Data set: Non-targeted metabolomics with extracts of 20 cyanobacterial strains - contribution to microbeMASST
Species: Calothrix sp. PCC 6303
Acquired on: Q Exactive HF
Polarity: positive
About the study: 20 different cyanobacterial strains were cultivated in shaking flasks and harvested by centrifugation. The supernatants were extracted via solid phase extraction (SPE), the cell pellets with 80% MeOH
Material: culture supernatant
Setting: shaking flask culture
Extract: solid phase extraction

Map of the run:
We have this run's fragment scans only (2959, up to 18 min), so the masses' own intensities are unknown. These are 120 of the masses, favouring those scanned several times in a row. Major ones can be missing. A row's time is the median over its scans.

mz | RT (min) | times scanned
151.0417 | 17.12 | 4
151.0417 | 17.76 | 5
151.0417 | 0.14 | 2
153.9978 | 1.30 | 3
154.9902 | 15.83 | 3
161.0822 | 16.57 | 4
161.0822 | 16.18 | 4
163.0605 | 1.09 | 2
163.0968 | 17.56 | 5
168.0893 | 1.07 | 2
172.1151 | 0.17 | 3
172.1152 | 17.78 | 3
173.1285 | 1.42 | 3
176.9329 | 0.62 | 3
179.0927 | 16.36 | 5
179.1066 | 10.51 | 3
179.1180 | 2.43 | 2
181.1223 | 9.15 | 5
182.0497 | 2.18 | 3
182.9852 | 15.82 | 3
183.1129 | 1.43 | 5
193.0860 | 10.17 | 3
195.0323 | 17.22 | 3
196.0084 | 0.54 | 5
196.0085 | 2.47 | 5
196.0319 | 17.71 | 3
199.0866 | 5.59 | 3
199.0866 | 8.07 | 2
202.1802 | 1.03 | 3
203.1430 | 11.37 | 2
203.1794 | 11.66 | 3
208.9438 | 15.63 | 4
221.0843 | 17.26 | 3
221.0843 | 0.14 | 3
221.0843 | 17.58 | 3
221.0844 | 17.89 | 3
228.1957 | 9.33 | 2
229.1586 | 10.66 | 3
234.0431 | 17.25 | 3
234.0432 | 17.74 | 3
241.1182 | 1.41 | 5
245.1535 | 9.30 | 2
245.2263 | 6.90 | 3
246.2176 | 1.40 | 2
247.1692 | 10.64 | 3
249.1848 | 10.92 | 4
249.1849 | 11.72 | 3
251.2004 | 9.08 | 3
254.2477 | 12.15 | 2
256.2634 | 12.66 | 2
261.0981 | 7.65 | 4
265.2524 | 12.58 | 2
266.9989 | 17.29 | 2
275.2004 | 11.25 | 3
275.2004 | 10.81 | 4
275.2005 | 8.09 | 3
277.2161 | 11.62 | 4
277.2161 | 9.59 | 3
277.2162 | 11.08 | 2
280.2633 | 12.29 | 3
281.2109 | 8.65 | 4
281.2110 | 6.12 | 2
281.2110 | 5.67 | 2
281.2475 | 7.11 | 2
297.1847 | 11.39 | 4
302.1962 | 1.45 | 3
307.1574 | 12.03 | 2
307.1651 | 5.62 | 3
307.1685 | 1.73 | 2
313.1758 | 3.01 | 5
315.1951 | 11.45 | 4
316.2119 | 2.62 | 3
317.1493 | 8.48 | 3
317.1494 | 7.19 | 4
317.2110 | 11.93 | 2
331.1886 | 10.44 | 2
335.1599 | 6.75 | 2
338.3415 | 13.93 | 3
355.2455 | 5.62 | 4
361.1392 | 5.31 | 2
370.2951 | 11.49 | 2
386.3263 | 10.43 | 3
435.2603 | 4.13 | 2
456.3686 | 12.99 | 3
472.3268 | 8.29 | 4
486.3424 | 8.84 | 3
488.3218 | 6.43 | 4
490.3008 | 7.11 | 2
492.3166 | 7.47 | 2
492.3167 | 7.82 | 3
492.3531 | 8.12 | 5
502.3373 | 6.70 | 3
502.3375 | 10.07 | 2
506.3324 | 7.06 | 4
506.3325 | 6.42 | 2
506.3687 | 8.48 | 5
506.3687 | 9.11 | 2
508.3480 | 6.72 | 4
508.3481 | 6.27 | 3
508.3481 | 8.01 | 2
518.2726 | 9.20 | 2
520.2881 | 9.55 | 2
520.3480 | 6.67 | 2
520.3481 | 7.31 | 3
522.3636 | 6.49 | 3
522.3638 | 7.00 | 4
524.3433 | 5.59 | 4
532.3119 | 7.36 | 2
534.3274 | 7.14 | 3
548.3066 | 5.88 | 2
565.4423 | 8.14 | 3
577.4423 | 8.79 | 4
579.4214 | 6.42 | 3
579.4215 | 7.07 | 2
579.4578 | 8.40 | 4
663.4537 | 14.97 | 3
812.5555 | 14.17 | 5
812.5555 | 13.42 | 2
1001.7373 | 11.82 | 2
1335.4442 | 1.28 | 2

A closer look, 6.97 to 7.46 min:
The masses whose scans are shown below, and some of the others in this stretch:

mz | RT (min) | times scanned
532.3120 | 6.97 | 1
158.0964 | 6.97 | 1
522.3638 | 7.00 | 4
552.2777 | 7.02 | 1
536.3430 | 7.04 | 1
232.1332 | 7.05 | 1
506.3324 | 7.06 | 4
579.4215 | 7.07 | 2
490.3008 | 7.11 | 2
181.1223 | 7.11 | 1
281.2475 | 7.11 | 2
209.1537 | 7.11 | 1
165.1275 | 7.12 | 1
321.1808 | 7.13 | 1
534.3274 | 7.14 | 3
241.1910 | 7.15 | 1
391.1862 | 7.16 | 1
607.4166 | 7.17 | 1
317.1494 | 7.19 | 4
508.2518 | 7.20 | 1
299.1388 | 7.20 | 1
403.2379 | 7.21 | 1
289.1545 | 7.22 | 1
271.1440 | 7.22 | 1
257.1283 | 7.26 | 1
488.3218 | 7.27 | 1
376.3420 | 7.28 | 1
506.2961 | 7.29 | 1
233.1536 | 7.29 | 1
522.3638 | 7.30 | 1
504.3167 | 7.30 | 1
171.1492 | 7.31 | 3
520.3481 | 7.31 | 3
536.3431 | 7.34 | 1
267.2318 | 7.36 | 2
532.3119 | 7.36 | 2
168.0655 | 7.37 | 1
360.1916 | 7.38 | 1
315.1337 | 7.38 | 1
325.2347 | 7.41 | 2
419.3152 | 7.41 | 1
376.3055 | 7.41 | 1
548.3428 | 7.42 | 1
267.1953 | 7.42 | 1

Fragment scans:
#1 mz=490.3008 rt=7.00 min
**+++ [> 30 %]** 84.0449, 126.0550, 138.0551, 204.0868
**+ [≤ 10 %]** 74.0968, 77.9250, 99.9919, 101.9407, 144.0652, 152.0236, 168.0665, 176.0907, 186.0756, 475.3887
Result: Fragments with one fitting formula: 138.0551 C7H8NO2+, 126.0550 C6H8NO2+, 84.0449 C4H6NO+, 74.0968 C4H12N+. Commonly read as 84.0449 (glutamate or glutamine fragment), though other structures fit. No confident formula. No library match.

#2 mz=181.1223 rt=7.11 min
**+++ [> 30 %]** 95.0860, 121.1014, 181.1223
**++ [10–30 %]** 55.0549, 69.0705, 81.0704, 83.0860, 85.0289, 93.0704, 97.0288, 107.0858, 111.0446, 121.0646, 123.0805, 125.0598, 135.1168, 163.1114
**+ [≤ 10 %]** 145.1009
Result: The ion is C11H17O2+.
Peaks: 55.0549 = C4H7+; 69.0705 = C5H9+; 81.0704 = C6H9+; 83.0860 = C6H11+ loss of C5H6O2; 85.0289 = C4H5O2+ loss of C7H12; 93.0704 = C7H9+ loss of C4H8O2; 95.0860 = C7H11+ loss of C4H6O2; 97.0288 = C5H5O2+ loss of C6H12; 107.0858 = C8H11+ loss of C3H6O2; 111.0446 = C6H7O2+ loss of C5H10; 121.0646 = C8H9O+ loss of C3H8O; 121.1014 = C9H13+ loss of C2H4O2; 123.0805 = C8H11O+ loss of C3H6O; 125.0598 = C7H9O2+ loss of C4H8; 135.1168 = C10H15+ loss of CH2O2; 145.1009 = C11H13+ loss of 2 H2O; 163.1114 = C11H15O+ loss of H2O; 181.1223 = C11H17O2+ precursor

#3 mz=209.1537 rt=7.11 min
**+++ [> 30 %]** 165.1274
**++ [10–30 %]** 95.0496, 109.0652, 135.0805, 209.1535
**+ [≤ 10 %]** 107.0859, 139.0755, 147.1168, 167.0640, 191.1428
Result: The ion is C13H21O2+.
Peaks: 95.0496 = C6H7O+; 107.0859 = C8H11+; 109.0652 = C7H9O+; 135.0805 = C9H11O+ loss of C4H10O; 139.0755 = C8H11O2+ loss of C5H10; 147.1168 = C11H15+ loss of C2H6O2; 165.1274 = C11H17O+ loss of C2H4O; 209.1535 = C13H21O2+ precursor

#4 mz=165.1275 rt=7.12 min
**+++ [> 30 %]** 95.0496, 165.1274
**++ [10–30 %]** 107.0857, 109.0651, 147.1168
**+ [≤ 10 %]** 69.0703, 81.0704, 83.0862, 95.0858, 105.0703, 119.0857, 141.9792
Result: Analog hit: Cashmeran | CC1C(C)(C)C2=C(C(=O)CCC2)C1(C)C | [M+H]+ | delta -42.0470 | -C3H6. (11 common, 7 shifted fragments) Ion C11H17O+, neutral C11H16O. Treat the relationship as a lead only.
Peaks: 69.0703 = C5H9+ loss of C6H8O; 81.0704 = C6H9+ loss of C5H8O; 83.0862 = C6H11+ loss of C5H6O; 95.0496 = C6H7O+ loss of C5H10; 95.0858 = C7H11+ loss of C4H6O; 105.0703 = C8H9+ loss of C3H8O; 107.0857 = C8H11+ loss of C3H6O; 109.0651 = C7H9O+ loss of C4H8; 119.0857 = C9H11+ loss of C2H6O; 147.1168 = C11H15+ loss of H2O; 165.1274 = C11H17O+ precursor

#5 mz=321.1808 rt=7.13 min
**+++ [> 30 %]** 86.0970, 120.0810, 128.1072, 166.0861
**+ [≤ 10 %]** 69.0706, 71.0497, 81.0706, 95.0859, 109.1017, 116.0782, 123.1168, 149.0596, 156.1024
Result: C17H25N2O4+; most likely C17H24N2O4 as [M+H]+. No structure assigned.
Structure candidates for C17H24N2O4 [M+H]+, most likely first: CC(=O)NC(CC(C)C)C(=O)NC(Cc1ccccc1)C(=O)O: 0.20; CCC(C)C(NC(C)=O)C(=O)NC(Cc1ccccc1)C(=O)O (in silico): 0.16; something else: 0.64
Peaks: 69.0706 = C5H9+; 81.0706 = C6H9+; 86.0970 = C5H12N+; 95.0859 = C7H11+; 109.1017 = C8H13+; 120.0810 = C8H10N+; 123.1168 = C9H15+; 128.1072 = C7H14NO+; 149.0596 = C9H9O2+; 156.1024 = C8H14NO2+; 166.0861 = C9H12NO2+

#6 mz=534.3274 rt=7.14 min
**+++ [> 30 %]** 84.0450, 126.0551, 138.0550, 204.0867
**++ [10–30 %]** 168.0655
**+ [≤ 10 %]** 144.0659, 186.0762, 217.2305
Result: The ion is C26H48NO10+.
Peaks: 84.0450 = C4H6NO+; 126.0551 = C6H8NO2+; 138.0550 = C7H8NO2+; 144.0659 = C6H10NO3+; 168.0655 = C8H10NO3+; 186.0762 = C8H12NO4+; 204.0867 = C8H14NO5+

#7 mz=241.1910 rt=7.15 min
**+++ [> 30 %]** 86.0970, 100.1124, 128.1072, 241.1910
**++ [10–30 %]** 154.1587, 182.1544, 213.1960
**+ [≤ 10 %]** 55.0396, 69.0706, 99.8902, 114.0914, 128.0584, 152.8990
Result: C13H25N2O2+; most likely C13H24N2O2 as [M+H]+. No structure assigned. Likely class: Carboxylic acids and derivatives.
Structure candidates for C13H24N2O2 [M+H]+, most likely first: 1-methyl-3,6-bis(2-methylpropyl)piperazine-2,5-dione, CC(C)CC1NC(=O)C(CC(C)C)N(C)C1=O: 0.35; CCC(C)C1NC(=O)C(CC(C)C)N(C)C1=O: 0.05; CCC(C)C1C(=O)NC(CC(C)C)C(=O)N1C: 0.05; something else: 0.55
Peaks: 69.0706 = C5H9+; 86.0970 = C5H12N+; 100.1124 = C6H14N+; 114.0914 = C6H12NO+; 128.1072 = C7H14NO+; 154.1587 = C10H20N+ loss of C3H5NO2; 182.1544 = C11H20NO+ loss of C2H5NO; 213.1960 = C12H25N2O+ loss of CO; 241.1910 = C13H25N2O2+ precursor

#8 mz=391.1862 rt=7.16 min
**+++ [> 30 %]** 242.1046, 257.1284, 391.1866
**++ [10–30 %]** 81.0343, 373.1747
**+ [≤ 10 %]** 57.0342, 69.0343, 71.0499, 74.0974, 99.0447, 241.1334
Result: C20H27N2O6+; most likely C20H26N2O6 as [M+H]+. No structure assigned.
Peaks: 69.0343 = C4H5O+; 74.0974 = C4H12N+; 81.0343 = C5H5O+; 99.0447 = C5H7O2+; 241.1334 = C15H17N2O+; 242.1046 = C14H14N2O2+•; 257.1284 = C15H17N2O2+; 391.1866 = C20H27N2O6+ precursor

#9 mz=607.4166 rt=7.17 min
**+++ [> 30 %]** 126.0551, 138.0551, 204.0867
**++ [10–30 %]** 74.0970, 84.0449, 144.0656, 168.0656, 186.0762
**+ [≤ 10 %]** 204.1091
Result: Fragments with one fitting formula: 168.0656 C8H10NO3+, 144.0656 C6H10NO3+, 138.0551 C7H8NO2+, 126.0551 C6H8NO2+, 84.0449 C4H6NO+, 74.0970 C4H12N+. Commonly read as 84.0449 (glutamate or glutamine fragment), though other structures fit. No confident formula. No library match.

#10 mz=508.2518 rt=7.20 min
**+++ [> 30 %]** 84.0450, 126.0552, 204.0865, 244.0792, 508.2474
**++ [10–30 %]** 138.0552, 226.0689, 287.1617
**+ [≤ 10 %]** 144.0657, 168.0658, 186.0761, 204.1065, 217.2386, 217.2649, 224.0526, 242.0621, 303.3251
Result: Best ion formula, uncertain: C24H39NNaO9+.
Peaks: 84.0450 = C4H6NO+; 126.0552 = C6H8NO2+; 138.0552 = C7H8NO2+; 144.0657 = C6H10NO3+; 168.0658 = C8H10NO3+; 186.0761 = C8H12NO4+; 204.0865 = C8H14NO5+; 224.0526 = C8H11NNaO5+; 226.0689 = C8H13NNaO5+; 244.0792 = C8H15NNaO6+; 287.1617 = C16H24NaO3+; 508.2474 = C24H39NNaO9+ precursor

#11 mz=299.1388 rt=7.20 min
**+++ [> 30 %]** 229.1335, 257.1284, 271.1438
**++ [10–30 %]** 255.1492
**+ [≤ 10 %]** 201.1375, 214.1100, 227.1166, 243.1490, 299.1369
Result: The ion is C17H19N2O3+.
Peaks: 229.1335 = C14H17N2O+ loss of C3H2O2; 243.1490 = C15H19N2O+ loss of C2O2; 255.1492 = C16H19N2O+ loss of CO2; 257.1284 = C15H17N2O2+ loss of C2H2O; 271.1438 = C16H19N2O2+ loss of CO; 299.1369 = C17H19N2O3+ precursor

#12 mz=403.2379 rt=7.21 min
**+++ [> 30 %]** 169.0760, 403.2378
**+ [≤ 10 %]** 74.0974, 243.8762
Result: The ion is C26H31N2O2+.
Peaks: 74.0974 = C4H12N+; 169.0760 = C11H9N2+; 403.2378 = C26H31N2O2+ precursor

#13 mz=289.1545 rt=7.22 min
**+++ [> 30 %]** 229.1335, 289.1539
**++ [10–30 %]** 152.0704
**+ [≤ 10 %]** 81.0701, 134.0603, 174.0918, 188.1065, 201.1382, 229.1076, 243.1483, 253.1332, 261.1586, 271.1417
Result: C16H21N2O3+; most likely C16H20N2O3 as [M+H]+. No structure assigned.
Peaks: 134.0603 = C8H8NO+; 152.0704 = C8H10NO2+; 174.0918 = C11H12NO+; 188.1065 = C12H14NO+; 201.1382 = C13H17N2+ loss of C3H4O3; 229.1335 = C14H17N2O+ loss of C2H4O2; 289.1539 = C16H21N2O3+ precursor

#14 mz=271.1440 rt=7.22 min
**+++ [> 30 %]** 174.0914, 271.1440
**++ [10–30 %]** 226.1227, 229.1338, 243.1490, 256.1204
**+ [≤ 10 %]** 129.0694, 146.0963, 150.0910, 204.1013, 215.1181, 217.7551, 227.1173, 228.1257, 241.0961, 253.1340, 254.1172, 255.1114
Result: Comes out with scan 13, and the two masses fit one molecule, C16H20N2O3, as [M+H]+ there and [M+H-H2O]+ here. So this ion is probably C16H19N2O2+.
Peaks: 129.0694 = C10H9+; 146.0963 = C10H12N+; 150.0910 = C9H12NO+; 174.0914 = C11H12NO+ loss of C5H7NO; 204.1013 = C12H14NO2+ loss of C4H5N; 215.1181 = C13H15N2O+ loss of C3H4O; 226.1227 = C15H16NO+ loss of CH3NO; 229.1338 = C14H17N2O+ loss of C2H2O; 243.1490 = C15H19N2O+ loss of CO; 253.1340 = C16H17N2O+ loss of H2O; 254.1172 = C16H16NO2+ loss of NH3; 256.1204 = C15H16N2O2+•; 271.1440 = C16H19N2O2+ precursor

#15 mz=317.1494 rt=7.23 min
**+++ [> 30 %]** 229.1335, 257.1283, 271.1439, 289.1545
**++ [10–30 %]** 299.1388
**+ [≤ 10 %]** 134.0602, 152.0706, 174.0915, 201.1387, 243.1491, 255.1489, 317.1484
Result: C17H21N2O4+; most likely C17H20N2O4 as [M+H]+. No structure assigned.
Structure candidates for C17H20N2O4 [M+H]+, most likely first: CCC1=C(C)C(=O)NC1=Cc1[nH]c(C=O)c(CCC(=O)O)c1C (in silico): 0.11; CCC1=C(C)C(=Cc2[nH]c(C=O)c(CCC(=O)O)c2C)NC1=O (in silico): 0.05; something else: 0.84
Peaks: 134.0602 = C8H8NO+; 152.0706 = C8H10NO2+; 201.1387 = C13H17N2+; 229.1335 = C14H17N2O+ loss of C3H4O3; 243.1491 = C15H19N2O+ loss of C2H2O3; 255.1489 = C16H19N2O+ loss of CH2O3; 257.1283 = C15H17N2O2+ loss of C2H4O2; 271.1439 = C16H19N2O2+ loss of CH2O2; 289.1545 = C16H21N2O3+ loss of CO; 299.1388 = C17H19N2O3+ loss of H2O; 317.1484 = C17H21N2O4+ precursor

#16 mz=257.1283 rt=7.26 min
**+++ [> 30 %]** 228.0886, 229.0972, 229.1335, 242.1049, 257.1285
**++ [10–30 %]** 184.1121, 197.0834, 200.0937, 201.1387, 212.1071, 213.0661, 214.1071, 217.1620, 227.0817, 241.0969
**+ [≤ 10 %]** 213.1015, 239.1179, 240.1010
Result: The ion is C15H17N2O2+. May be an in-source fragment.
Peaks: 184.1121 = C13H14N+ loss of C2H3NO2; 197.0834 = C13H11NO+•; 201.1387 = C13H17N2+ loss of C2O2; 212.1071 = C14H14NO+ loss of CH3NO; 213.0661 = C12H9N2O2+ loss of C3H8; 227.0817 = C13H11N2O2+ loss of C2H6; 229.0972 = C13H13N2O2+ loss of C2H4; 229.1335 = C14H17N2O+ loss of CO; 239.1179 = C15H15N2O+ loss of H2O; 241.0969 = C14H13N2O2+ loss of CH4; 242.1049 = C14H14N2O2+•; 257.1285 = C15H17N2O2+ precursor

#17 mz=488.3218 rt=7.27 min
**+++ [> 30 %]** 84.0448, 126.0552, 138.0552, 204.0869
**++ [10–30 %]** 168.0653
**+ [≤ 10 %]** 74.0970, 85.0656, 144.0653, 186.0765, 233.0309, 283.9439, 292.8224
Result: Fragments with one fitting formula: 138.0552 C7H8NO2+, 126.0552 C6H8NO2+, 84.0448 C4H6NO+, 74.0970 C4H12N+. Commonly read as 84.0448 (glutamate or glutamine fragment), though other structures fit. No confident formula. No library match.

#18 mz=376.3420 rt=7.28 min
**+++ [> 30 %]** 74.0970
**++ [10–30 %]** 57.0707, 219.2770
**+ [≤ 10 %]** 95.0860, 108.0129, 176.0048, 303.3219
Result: The ion is C21H46NO4+.
Peaks: 57.0707 = C4H9+; 74.0970 = C4H12N+; 95.0860 = C7H11+

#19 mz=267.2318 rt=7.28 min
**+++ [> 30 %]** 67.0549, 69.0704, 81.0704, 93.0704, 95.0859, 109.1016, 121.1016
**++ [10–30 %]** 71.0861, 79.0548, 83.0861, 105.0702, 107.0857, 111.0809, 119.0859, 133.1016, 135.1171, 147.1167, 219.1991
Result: The ion is C17H31O2+.
Peaks: 67.0549 = C5H7+; 69.0704 = C5H9+; 71.0861 = C5H11+; 79.0548 = C6H7+; 81.0704 = C6H9+; 83.0861 = C6H11+; 93.0704 = C7H9+; 95.0859 = C7H11+; 105.0702 = C8H9+; 107.0857 = C8H11+; 109.1016 = C8H13+; 111.0809 = C7H11O+; 119.0859 = C9H11+; 121.1016 = C9H13+; 133.1016 = C10H13+; 135.1171 = C10H15+

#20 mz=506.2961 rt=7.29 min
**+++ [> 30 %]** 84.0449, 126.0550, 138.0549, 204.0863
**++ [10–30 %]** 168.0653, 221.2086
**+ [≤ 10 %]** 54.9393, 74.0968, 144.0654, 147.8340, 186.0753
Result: Best ion formula, uncertain: C24H44NO10+. Another ion of the same compound would help confirm this.
Peaks: 74.0968 = C4H12N+; 84.0449 = C4H6NO+; 126.0550 = C6H8NO2+; 138.0549 = C7H8NO2+; 144.0654 = C6H10NO3+; 168.0653 = C8H10NO3+; 204.0863 = C8H14NO5+

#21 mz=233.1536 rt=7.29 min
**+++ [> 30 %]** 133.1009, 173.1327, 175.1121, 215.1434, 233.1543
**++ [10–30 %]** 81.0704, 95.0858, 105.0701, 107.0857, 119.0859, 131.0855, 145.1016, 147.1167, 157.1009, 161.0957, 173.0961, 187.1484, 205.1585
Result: The ion is C15H21O2+.
Peaks: 81.0704 = C6H9+; 95.0858 = C7H11+; 105.0701 = C8H9+; 107.0857 = C8H11+; 119.0859 = C9H11+; 131.0855 = C10H11+; 133.1009 = C10H13+; 145.1016 = C11H13+ loss of C4H8O2; 147.1167 = C11H15+ loss of C4H6O2; 157.1009 = C12H13+ loss of C3H8O2; 161.0957 = C11H13O+ loss of C4H8O; 173.0961 = C12H13O+ loss of C3H8O; 173.1327 = C13H17+ loss of C2H4O2; 175.1121 = C12H15O+ loss of C3H6O; 187.1484 = C14H19+ loss of CH2O2; 205.1585 = C14H21O+ loss of CO; 215.1434 = C15H19O+ loss of H2O; 233.1543 = C15H21O2+ precursor

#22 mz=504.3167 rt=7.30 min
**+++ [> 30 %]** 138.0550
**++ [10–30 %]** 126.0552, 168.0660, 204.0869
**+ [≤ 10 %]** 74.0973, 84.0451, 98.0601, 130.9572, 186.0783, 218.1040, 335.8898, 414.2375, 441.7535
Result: Best ion formula, uncertain: C25H46NO9+. Likely class: Organooxygen compounds.
Peaks: 74.0973 = C4H12N+; 84.0451 = C4H6NO+; 98.0601 = C5H8NO+; 126.0552 = C6H8NO2+; 138.0550 = C7H8NO2+; 168.0660 = C8H10NO3+; 204.0869 = C8H14NO5+

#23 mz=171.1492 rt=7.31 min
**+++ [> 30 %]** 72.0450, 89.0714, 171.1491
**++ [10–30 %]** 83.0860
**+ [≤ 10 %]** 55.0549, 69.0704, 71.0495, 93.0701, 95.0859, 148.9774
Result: C9H19N2O+; most likely C9H18N2O as [M+H]+. No structure assigned.
Structure candidates for C9H18N2O [M+H]+, most likely first: 3-Cyclohexyl-1,1-dimethylurea, CN(C)C(=O)NC1CCCCC1: 0.28; something else: 0.72
Peaks: 55.0549 = C4H7+; 72.0450 = C3H6NO+ loss of C6H13N; 83.0860 = C6H11+ loss of C3H8N2O; 89.0714 = C3H9N2O+ loss of C6H10; 95.0859 = C7H11+ loss of C2H8N2O; 171.1491 = C9H19N2O+ precursor

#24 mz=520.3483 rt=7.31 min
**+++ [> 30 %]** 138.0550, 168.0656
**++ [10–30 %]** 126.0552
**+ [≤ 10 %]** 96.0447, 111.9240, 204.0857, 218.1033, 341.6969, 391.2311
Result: Best ion formula, uncertain: C26H50NO9+.
Peaks: 96.0447 = C5H6NO+; 126.0552 = C6H8NO2+; 138.0550 = C7H8NO2+; 168.0656 = C8H10NO3+; 218.1033 = C9H16NO5+

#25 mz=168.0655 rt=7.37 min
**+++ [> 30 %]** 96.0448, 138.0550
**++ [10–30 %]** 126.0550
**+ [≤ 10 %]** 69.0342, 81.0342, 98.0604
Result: The ion is C8H10NO3+. May be an in-source fragment.
Peaks: 69.0342 = C4H5O+ loss of C4H5NO2; 96.0448 = C5H6NO+ loss of C3H4O2; 98.0604 = C5H8NO+ loss of C3H2O2; 126.0550 = C6H8NO2+ loss of C2H2O; 138.0550 = C7H8NO2+ loss of CH2O

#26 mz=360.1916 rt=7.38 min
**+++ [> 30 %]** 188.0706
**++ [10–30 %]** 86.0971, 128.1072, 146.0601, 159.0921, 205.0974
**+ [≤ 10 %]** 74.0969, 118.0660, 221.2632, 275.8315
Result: C19H26N3O4+; most likely C19H25N3O4 as [M+H]+. No structure assigned.
Peaks: 74.0969 = C4H12N+; 86.0971 = C5H12N+; 128.1072 = C7H14NO+; 146.0601 = C9H8NO+; 159.0921 = C10H11N2+; 188.0706 = C11H10NO2+; 205.0974 = C11H13N2O2+

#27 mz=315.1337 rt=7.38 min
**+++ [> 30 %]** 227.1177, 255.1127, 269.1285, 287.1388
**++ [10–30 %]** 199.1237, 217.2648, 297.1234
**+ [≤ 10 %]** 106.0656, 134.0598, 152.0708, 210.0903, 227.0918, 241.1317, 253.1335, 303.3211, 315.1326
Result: [M+H]+ of C17H18N2O4; a weak lead is C=CC1=C(C)C(=O)NC1=Cc1[nH]c(C=O)c(CCC(=O)O)c1C or something close to it. Likely class: Tetrapyrroles and derivatives.
Structure candidates for C17H18N2O4 [M+H]+, most likely first: C=CC1=C(C)C(=O)NC1=Cc1[nH]c(C=O)c(CCC(=O)O)c1C: 0.29; C=CC1=C(C)C(=Cc2[nH]c(C=O)c(CCC(=O)O)c2C)NC1=O: 0.23; something else: 0.48
Peaks: 152.0708 = C8H10NO2+; 199.1237 = C13H15N2+; 227.1177 = C14H15N2O+ loss of C3H4O3; 253.1335 = C16H17N2O+ loss of CH2O3; 255.1127 = C15H15N2O2+ loss of C2H4O2; 269.1285 = C16H17N2O2+ loss of CH2O2; 287.1388 = C16H19N2O3+ loss of CO; 297.1234 = C17H17N2O3+ loss of H2O; 315.1326 = C17H19N2O4+ precursor

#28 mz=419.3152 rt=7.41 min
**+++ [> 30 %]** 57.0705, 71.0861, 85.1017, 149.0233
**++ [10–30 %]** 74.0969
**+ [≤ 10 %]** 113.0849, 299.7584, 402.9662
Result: Fragments with one fitting formula: 149.0233 C8H5O3+, 85.1017 C6H13+, 74.0969 C4H12N+, 71.0861 C5H11+. Commonly read as 149.0233 (phthalate), though other structures fit. No confident formula. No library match.

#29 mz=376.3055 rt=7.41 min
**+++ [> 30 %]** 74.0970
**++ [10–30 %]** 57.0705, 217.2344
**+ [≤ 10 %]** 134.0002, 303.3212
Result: Best ion formula, uncertain: C20H42NO5+. This scan alone may not settle the call.
Peaks: 57.0705 = C4H9+; 74.0970 = C4H12N+

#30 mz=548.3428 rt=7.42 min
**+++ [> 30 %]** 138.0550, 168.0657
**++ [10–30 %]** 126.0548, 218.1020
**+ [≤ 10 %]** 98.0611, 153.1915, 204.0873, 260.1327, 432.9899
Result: Fragments with one fitting formula: 168.0657 C8H10NO3+, 138.0550 C7H8NO2+, 126.0548 C6H8NO2+. No confident formula. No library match.

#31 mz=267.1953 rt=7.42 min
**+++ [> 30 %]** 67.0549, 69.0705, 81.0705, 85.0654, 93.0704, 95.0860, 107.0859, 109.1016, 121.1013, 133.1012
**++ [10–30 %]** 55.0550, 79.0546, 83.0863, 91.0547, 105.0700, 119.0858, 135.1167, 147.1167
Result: The ion is C16H27O3+.
Peaks: 55.0550 = C4H7+; 67.0549 = C5H7+; 69.0705 = C5H9+; 79.0546 = C6H7+; 81.0705 = C6H9+; 83.0863 = C6H11+; 85.0654 = C5H9O+; 91.0547 = C7H7+; 93.0704 = C7H9+; 95.0860 = C7H11+; 105.0700 = C8H9+; 107.0859 = C8H11+; 109.1016 = C8H13+; 119.0858 = C9H11+; 121.1013 = C9H13+; 133.1012 = C10H13+; 135.1167 = C10H15+; 147.1167 = C11H15+

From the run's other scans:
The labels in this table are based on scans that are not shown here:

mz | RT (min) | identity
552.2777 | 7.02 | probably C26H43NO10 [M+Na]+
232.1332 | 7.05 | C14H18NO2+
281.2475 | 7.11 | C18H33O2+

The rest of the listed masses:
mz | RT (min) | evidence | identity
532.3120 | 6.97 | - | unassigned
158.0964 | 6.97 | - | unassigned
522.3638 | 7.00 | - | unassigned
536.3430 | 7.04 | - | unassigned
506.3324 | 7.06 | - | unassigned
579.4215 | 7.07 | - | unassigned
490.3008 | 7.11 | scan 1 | unassigned
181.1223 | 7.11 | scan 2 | C11H17O2+
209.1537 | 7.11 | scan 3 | C13H21O2+
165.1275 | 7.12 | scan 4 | probably C11H16O [M+H]+
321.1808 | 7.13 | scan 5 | probably C17H24N2O4 [M+H]+
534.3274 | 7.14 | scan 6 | C26H48NO10+
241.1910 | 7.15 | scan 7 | probably C13H24N2O2 [M+H]+
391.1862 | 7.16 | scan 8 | probably C20H26N2O6 [M+H]+
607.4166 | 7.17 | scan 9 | unassigned
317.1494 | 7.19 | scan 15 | probably C17H20N2O4 [M+H]+
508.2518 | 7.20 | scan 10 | tentatively C24H39NNaO9+
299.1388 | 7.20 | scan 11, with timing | probably [M+H-H2O]+ of the molecule that gives 317.1494 (C17H20N2O4)
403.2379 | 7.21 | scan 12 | C26H31N2O2+
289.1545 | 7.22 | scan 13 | probably C16H20N2O3 [M+H]+
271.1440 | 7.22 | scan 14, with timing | probably [M+H-H2O]+ of the molecule that gives 289.1545 (C16H20N2O3)
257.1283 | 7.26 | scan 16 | C15H17N2O2+
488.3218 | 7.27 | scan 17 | unassigned
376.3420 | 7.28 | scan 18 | C21H46NO4+
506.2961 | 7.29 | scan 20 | tentatively C24H44NO10+
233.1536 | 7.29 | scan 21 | C15H21O2+
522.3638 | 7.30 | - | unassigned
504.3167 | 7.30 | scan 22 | tentatively C25H46NO9+
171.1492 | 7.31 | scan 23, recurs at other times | probably C9H18N2O [M+H]+ (perhaps background, or a peak's tail)
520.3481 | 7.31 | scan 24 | tentatively C26H50NO9+
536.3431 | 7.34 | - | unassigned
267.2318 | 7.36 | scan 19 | C17H31O2+
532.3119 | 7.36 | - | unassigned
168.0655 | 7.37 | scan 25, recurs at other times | C8H10NO3+ (perhaps background, or a peak's tail)
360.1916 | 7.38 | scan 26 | probably C19H25N3O4 [M+H]+
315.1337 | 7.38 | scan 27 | tentatively C=CC1=C(C)C(=O)NC1=Cc1[nH]c(C=O)c(CCC(=O)O)c1C or an isomer, C17H18N2O4 [M+H]+
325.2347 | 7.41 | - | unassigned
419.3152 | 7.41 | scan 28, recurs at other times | unassigned (perhaps background, or a peak's tail)
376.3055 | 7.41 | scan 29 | tentatively C20H42NO5+
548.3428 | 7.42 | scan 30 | unassigned
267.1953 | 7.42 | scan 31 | C16H27O3+

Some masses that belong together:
- At 7.19 min, 2 masses probably come from one molecule, C17H20N2O4: 317.1494 [M+H]+ and 299.1388 [M+H-H2O]+.
- At 7.22 min, 2 masses probably come from one molecule, C16H20N2O3: 289.1545 [M+H]+ and 271.1440 [M+H-H2O]+.